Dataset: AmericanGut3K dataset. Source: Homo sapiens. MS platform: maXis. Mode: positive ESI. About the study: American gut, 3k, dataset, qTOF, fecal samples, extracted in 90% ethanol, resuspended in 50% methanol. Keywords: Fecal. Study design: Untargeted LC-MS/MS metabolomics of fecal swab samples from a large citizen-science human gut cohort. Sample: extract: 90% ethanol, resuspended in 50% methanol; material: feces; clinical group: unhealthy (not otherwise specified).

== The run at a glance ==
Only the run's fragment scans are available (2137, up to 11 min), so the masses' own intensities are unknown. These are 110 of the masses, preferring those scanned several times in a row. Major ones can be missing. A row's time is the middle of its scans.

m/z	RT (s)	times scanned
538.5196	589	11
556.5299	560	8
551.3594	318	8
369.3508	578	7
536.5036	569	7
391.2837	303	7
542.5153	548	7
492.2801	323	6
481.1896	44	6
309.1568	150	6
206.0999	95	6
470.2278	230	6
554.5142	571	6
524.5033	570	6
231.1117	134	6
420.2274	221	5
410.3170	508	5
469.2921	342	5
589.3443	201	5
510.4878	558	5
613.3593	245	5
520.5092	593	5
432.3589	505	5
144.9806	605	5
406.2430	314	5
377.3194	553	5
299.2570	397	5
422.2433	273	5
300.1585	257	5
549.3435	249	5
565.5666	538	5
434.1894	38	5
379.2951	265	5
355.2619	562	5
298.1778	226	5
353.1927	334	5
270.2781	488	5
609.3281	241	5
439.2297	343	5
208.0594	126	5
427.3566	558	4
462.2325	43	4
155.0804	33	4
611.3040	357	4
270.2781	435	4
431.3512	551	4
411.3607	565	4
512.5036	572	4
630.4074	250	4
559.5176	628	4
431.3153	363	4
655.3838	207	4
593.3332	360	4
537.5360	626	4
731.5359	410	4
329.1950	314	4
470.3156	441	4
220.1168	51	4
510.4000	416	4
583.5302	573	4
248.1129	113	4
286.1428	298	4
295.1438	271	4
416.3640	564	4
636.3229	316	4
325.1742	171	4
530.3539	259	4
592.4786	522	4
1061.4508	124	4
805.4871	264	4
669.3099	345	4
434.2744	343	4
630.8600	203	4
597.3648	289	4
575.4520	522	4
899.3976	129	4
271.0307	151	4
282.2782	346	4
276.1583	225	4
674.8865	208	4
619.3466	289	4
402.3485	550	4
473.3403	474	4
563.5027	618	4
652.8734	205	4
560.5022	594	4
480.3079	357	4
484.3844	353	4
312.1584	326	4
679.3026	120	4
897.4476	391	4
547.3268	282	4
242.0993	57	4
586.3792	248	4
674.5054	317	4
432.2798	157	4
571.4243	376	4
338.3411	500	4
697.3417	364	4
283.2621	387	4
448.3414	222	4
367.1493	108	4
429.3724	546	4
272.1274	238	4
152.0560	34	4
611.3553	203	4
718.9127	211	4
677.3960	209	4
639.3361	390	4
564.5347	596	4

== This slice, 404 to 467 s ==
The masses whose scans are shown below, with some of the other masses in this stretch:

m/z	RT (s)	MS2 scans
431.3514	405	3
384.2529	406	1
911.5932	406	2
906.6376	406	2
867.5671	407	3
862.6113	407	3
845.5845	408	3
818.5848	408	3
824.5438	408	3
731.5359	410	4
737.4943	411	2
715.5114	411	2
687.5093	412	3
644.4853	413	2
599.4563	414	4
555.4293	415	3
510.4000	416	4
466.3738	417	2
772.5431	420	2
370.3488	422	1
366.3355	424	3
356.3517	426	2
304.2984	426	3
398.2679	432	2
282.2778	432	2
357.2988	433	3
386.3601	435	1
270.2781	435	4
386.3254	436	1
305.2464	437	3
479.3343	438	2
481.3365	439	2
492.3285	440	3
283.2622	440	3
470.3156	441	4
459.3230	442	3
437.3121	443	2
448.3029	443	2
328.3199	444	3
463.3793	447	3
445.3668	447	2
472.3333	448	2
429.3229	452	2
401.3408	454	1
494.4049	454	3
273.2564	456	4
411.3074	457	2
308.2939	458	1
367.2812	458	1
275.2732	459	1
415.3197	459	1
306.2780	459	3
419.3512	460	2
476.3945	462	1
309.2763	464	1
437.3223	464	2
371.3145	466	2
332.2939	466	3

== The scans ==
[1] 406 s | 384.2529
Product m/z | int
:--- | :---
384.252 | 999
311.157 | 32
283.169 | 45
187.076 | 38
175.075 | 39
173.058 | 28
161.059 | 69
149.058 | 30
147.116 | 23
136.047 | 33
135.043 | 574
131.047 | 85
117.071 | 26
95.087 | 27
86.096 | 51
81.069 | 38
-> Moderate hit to guineensine, CC(C)CNC(=O)C=CC=CCCCCCCC=Cc1ccc2c(c1)OCO2; C24H33NO3 as [M+H]+. The formula is firmer than the structure. Branching and double-bond position are not determined by this spectrum. (Benzodioxoles).
Peaks: 81.069 C6H9+; 86.096 C5H12N+; 135.043 C8H7O2+; 149.058 C9H9O2+; 161.059 C10H9O2+; 173.058 C11H9O2+; 175.075 C11H11O2+; 283.169 C19H23O2+; 384.252 C24H34NO3+ (precursor)

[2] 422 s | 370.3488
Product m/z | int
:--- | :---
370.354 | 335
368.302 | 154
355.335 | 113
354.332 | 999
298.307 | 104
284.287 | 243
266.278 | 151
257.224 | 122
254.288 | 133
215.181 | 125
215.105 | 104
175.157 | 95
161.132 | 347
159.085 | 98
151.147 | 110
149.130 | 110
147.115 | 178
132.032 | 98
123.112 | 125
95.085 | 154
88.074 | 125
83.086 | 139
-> Low-mass fragments fit 161.132 C12H17+, 151.147 C11H19+, 95.085 C7H11+, 83.086 C6H11+.

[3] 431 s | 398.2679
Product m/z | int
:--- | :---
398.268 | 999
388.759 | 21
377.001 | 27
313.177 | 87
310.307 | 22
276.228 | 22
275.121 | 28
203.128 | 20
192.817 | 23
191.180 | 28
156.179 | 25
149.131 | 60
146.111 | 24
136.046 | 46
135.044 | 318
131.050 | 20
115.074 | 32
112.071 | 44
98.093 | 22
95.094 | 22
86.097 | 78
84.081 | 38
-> Composition C25H36NO3+; not identified further. (p = 0.92). Likely class: Benzodioxoles.
Peaks: 115.074 C6H11O2+; 135.044 C8H7O2+; 149.131 C11H17+; 313.177 C20H25O3+ (C5H11N lost); 398.268 C25H36NO3+ (precursor)

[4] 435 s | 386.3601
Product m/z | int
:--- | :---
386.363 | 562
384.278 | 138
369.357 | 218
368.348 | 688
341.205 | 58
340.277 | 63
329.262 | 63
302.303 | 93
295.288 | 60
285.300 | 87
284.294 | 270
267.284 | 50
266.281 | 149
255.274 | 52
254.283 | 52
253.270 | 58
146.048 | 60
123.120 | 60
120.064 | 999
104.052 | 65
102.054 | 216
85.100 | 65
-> Tentative composition C23H48NO3+. (p = 0.59).
Peaks: 85.100 C6H13+; 102.054 C4H8NO2+; 120.064 C4H10NO3+; 254.283 C17H36N+; 284.294 C18H38NO+; 302.303 C18H40NO2+ (C5H8O lost); 386.363 C23H48NO3+ (precursor)

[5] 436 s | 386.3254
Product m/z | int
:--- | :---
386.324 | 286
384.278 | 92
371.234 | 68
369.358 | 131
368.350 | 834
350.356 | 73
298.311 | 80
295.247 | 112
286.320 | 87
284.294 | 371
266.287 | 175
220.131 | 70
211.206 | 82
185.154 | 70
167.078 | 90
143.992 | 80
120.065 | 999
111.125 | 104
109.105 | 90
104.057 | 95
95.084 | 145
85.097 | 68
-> Composition C22H44NO4+; not identified further. (p = 0.98).
Peaks: 95.084 C7H11+; 120.065 C4H10NO3+; 284.294 C18H38NO+; 386.324 C22H44NO4+ (precursor)

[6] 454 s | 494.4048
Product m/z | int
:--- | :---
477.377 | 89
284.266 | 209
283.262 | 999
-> Composition C26H56NO7+; not identified further. Much of the strong signal is not assigned to this ion.

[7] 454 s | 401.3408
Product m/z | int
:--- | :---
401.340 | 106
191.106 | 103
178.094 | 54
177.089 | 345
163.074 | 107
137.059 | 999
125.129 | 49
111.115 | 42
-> Ion C27H45O2+, likely [M+H]+ of C27H44O2; structure open. This scan alone may not settle the call. (p = 0.76).
Chance of each structure for C27H44O2 [M+H]+: 2,8-dimethyl-2-(4,8,12-trimethyltridecyl)chromen-6-ol, Cc1cc(O)cc2c1OC(C)(CCCC(C)CCCC(C)CCCC(C)C)C=C2 11%; CC(=CCCC(C)CCCC1(C)CCc2cc(O)cc(C)c2O1)CCCC(C)C 10%; CC(=CCCC1(C)CCc2cc(O)cc(C)c2O1)CCCC(C)CCCC(C)C 7%; CC(C)=CCCC(C)CCCC(C)CCCC1(C)CCc2cc(O)cc(C)c2O1 4%; something else 68%
Peaks: 111.115 C8H15+; 137.059 C8H9O2+; 163.074 C10H11O2+; 191.106 C12H15O2+; 401.340 C27H45O2+ (precursor)

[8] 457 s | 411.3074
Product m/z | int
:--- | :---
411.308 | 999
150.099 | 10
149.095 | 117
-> Ion C22H44NaO5+, likely [M+Na]+ of C22H44O5; structure open. (p = 0.89). Likely class: Fatty Acyls. This ion alone may not settle the call.
Peaks: 149.095 C10H13O+; 411.308 C22H44NaO5+ (precursor)

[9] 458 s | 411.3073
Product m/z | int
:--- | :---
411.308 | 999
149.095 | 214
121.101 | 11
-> Ion C22H44NaO5+, likely [M+Na]+ of C22H44O5; structure open. (p = 0.88). Likely class: Fatty Acyls. This ion alone may not settle the call.
Peaks: 121.101 C9H13+; 149.095 C10H13O+; 411.308 C22H44NaO5+ (precursor)

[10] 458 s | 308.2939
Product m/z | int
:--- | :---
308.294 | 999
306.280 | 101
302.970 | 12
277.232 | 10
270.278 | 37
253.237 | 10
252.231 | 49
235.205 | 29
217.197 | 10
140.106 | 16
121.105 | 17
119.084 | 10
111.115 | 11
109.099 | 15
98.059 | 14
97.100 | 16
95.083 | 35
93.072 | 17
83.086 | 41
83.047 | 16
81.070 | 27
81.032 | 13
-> Tentative composition C20H38NO+.

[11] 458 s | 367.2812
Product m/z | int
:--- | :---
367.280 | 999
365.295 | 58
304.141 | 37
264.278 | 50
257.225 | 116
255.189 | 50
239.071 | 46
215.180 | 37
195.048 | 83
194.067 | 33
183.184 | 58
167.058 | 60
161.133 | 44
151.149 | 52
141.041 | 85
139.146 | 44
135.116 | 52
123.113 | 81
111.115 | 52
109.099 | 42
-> Tentative composition C20H40NaO4+.

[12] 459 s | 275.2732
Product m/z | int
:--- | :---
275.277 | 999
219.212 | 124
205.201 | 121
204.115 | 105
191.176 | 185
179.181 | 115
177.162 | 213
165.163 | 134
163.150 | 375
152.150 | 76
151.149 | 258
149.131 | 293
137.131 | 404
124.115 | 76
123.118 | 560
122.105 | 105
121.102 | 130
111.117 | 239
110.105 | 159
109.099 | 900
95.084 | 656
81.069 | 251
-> Low-mass fragments fit 165.163 C12H21+, 149.131 C11H17+, 137.131 C10H17+, 111.117 C8H15+, 81.069 C6H9+.

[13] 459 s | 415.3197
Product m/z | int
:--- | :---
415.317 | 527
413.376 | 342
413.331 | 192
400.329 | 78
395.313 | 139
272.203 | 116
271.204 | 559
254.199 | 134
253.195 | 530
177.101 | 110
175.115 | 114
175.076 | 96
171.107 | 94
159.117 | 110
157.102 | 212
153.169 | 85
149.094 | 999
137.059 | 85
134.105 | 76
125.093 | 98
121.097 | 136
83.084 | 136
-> Composition C27H43O3+; not identified further. Much of the strong signal is not assigned to this ion.

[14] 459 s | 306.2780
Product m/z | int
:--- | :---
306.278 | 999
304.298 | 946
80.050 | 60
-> Tentative composition C20H36NO+. This ion alone may not settle the call.

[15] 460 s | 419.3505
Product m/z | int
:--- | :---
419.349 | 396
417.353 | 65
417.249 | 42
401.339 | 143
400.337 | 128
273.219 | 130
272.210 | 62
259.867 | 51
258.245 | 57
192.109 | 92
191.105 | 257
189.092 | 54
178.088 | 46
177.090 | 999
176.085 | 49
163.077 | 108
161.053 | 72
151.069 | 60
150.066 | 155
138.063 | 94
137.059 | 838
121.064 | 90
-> Ion C27H47O3+, likely [M+H]+ of C27H46O3; structure open. (p = 0.88). Likely class: Prenol lipids.
Chance of each structure for C27H46O3 [M+H]+: Cc1cc(O)cc2c1OC(C)(CCCC(C)CCCC(C)CCCC(C)CO)CC2 30%; something else 70%
Peaks: 121.064 C8H9O+; 137.059 C8H9O2+; 150.066 C9H10O2+•; 177.090 C11H13O2+; 191.105 C12H15O2+; 273.219 C19H29O+; 401.339 C27H45O2+ (H2O lost); 419.349 C27H47O3+ (precursor)

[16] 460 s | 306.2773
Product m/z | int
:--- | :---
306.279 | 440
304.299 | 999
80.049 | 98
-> Tentative composition C18H37NNaO+. This ion alone may not settle the call. Much of the strong signal is not assigned to this ion.

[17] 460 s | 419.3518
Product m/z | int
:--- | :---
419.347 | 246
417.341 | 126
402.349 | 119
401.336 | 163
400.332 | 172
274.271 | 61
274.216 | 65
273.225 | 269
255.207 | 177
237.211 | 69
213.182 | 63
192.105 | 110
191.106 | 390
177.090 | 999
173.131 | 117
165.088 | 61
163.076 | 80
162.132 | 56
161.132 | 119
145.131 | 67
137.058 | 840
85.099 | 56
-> Ion C27H47O3+, likely [M+H]+ of C27H46O3; structure open. This scan alone may not settle the call. (p = 0.75).
Chance of each structure for C27H46O3 [M+H]+: Cc1cc(O)cc2c1OC(C)(CCCC(C)CCCC(C)CCCC(C)CO)CC2 16%; something else 84%
Peaks: 161.132 C12H17+; 173.131 C13H17+; 177.090 C11H13O2+; 191.106 C12H15O2+; 400.332 C27H44O2+•; 402.349 C27H46O2+•

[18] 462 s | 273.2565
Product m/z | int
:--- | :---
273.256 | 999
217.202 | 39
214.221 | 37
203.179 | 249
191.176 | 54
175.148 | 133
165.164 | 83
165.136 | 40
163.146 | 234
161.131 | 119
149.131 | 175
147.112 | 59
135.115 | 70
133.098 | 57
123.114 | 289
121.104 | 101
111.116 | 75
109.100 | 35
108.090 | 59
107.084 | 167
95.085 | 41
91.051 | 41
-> Composition C20H33+; not identified further.

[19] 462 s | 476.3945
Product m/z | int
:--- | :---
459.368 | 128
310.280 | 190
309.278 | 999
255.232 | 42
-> Composition C26H54NO6+; not identified further. Much of the strong signal is not assigned to this ion.

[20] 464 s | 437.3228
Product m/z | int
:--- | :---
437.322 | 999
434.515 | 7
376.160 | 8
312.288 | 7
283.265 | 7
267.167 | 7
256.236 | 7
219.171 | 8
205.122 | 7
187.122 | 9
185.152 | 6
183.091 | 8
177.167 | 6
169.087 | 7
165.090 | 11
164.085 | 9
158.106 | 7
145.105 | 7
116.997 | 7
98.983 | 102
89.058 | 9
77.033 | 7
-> Tentative composition C24H46NaO5+. This ion alone may not settle the call. (p = 0.67).
Peaks: 165.090 C10H13O2+; 185.152 C11H21O2+; 205.122 C13H17O2+; 219.171 C13H24NaO+; 437.322 C24H46NaO5+ (precursor)

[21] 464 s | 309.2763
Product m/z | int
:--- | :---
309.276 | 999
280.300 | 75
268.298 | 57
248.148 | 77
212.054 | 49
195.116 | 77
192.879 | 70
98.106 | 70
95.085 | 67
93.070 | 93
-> Composition C20H37O2+; not identified further. This scan alone may not settle the call.

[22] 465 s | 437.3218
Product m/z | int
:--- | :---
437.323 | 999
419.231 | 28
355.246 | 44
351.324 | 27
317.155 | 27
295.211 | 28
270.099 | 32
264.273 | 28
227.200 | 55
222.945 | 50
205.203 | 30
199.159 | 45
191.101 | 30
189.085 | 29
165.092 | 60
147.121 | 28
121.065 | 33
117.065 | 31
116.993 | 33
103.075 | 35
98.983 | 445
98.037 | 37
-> Tentative composition C24H46NaO5+. This ion alone may not settle the call. (p = 0.66).
Peaks: 103.075 C5H11O2+; 227.200 C14H27O2+; 351.324 C23H43O2+ (CH3NaO3 lost); 437.323 C24H46NaO5+ (precursor)

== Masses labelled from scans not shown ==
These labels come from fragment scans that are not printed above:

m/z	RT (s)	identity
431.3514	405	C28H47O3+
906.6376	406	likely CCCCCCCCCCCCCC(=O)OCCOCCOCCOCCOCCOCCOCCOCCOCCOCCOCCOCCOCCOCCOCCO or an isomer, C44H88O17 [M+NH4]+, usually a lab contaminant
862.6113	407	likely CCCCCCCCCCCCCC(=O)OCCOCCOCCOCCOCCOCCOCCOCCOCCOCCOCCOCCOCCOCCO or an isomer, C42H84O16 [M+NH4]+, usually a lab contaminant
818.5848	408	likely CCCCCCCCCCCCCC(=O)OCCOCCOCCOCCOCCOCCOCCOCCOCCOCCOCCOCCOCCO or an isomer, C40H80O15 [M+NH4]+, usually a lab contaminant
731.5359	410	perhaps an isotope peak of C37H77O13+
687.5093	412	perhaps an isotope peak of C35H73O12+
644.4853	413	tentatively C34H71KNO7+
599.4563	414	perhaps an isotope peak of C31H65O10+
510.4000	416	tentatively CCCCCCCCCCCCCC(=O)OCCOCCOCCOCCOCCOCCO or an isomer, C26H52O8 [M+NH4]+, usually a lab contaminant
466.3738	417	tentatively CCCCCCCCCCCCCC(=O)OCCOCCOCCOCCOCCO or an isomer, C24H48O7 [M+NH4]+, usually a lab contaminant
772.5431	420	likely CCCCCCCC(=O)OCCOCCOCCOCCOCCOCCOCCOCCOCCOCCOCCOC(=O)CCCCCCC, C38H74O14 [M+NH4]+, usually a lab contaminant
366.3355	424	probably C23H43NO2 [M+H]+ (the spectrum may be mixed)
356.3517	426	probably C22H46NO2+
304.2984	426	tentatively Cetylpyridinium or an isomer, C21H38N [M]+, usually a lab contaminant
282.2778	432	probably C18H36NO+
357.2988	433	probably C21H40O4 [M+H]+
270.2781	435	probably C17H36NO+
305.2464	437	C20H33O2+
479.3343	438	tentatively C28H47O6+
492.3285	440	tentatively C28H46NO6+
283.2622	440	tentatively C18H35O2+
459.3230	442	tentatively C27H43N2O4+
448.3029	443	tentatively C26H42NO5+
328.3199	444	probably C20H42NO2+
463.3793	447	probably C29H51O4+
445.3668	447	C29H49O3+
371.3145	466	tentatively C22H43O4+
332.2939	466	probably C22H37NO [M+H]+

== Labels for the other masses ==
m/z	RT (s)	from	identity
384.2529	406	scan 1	tentatively guineensine or an isomer, C24H33NO3 [M+H]+
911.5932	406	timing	probably [M+Na]+ of the molecule that gives 906.6376 (C44H88O17), usually a lab contaminant
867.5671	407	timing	probably [M+Na]+ of the molecule that gives 862.6113 (C42H84O16), usually a lab contaminant
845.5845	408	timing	probably [M+H]+ of the molecule that gives 862.6113 (C42H84O16), usually a lab contaminant
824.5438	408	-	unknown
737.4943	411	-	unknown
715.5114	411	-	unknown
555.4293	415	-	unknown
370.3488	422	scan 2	unknown
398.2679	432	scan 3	C25H36NO3+
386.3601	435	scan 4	tentatively C23H48NO3+
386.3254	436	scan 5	C22H44NO4+
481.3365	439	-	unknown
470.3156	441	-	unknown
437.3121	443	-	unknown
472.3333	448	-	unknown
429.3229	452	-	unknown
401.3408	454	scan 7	probably C27H44O2 [M+H]+
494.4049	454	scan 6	probably C26H56NO7+ (the spectrum may be mixed)
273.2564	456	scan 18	probably C20H33+
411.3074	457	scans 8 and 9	probably C22H44O5 [M+Na]+
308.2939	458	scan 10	tentatively C20H38NO+
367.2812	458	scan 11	tentatively C20H40NaO4+
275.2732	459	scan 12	unknown
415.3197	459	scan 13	probably C27H43O3+ (the spectrum may be mixed)
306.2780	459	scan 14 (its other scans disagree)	tentatively C20H36NO+
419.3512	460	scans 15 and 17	probably C27H46O3 [M+H]+
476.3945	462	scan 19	probably C26H54NO6+ (the spectrum may be mixed)
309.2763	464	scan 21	probably C20H37O2+
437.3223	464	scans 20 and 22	tentatively C24H46NaO5+

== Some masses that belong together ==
- At 406 s, 2 masses probably come from one molecule, likely CCCCCCCCCCCCCC(=O)OCCOCCOCCOCCOCCOCCOCCOCCOCCOCCOCCOCCOCCOCCOCCO or an isomer (C44H88O17), usually a lab contaminant: 906.6376 [M+NH4]+ and 911.5932 [M+Na]+.
- At 407 s, 3 masses probably come from one molecule, likely CCCCCCCCCCCCCC(=O)OCCOCCOCCOCCOCCOCCOCCOCCOCCOCCOCCOCCOCCOCCO or an isomer (C42H84O16), usually a lab contaminant: 862.6113 [M+NH4]+, 845.5845 [M+H]+ and 867.5671 [M+Na]+.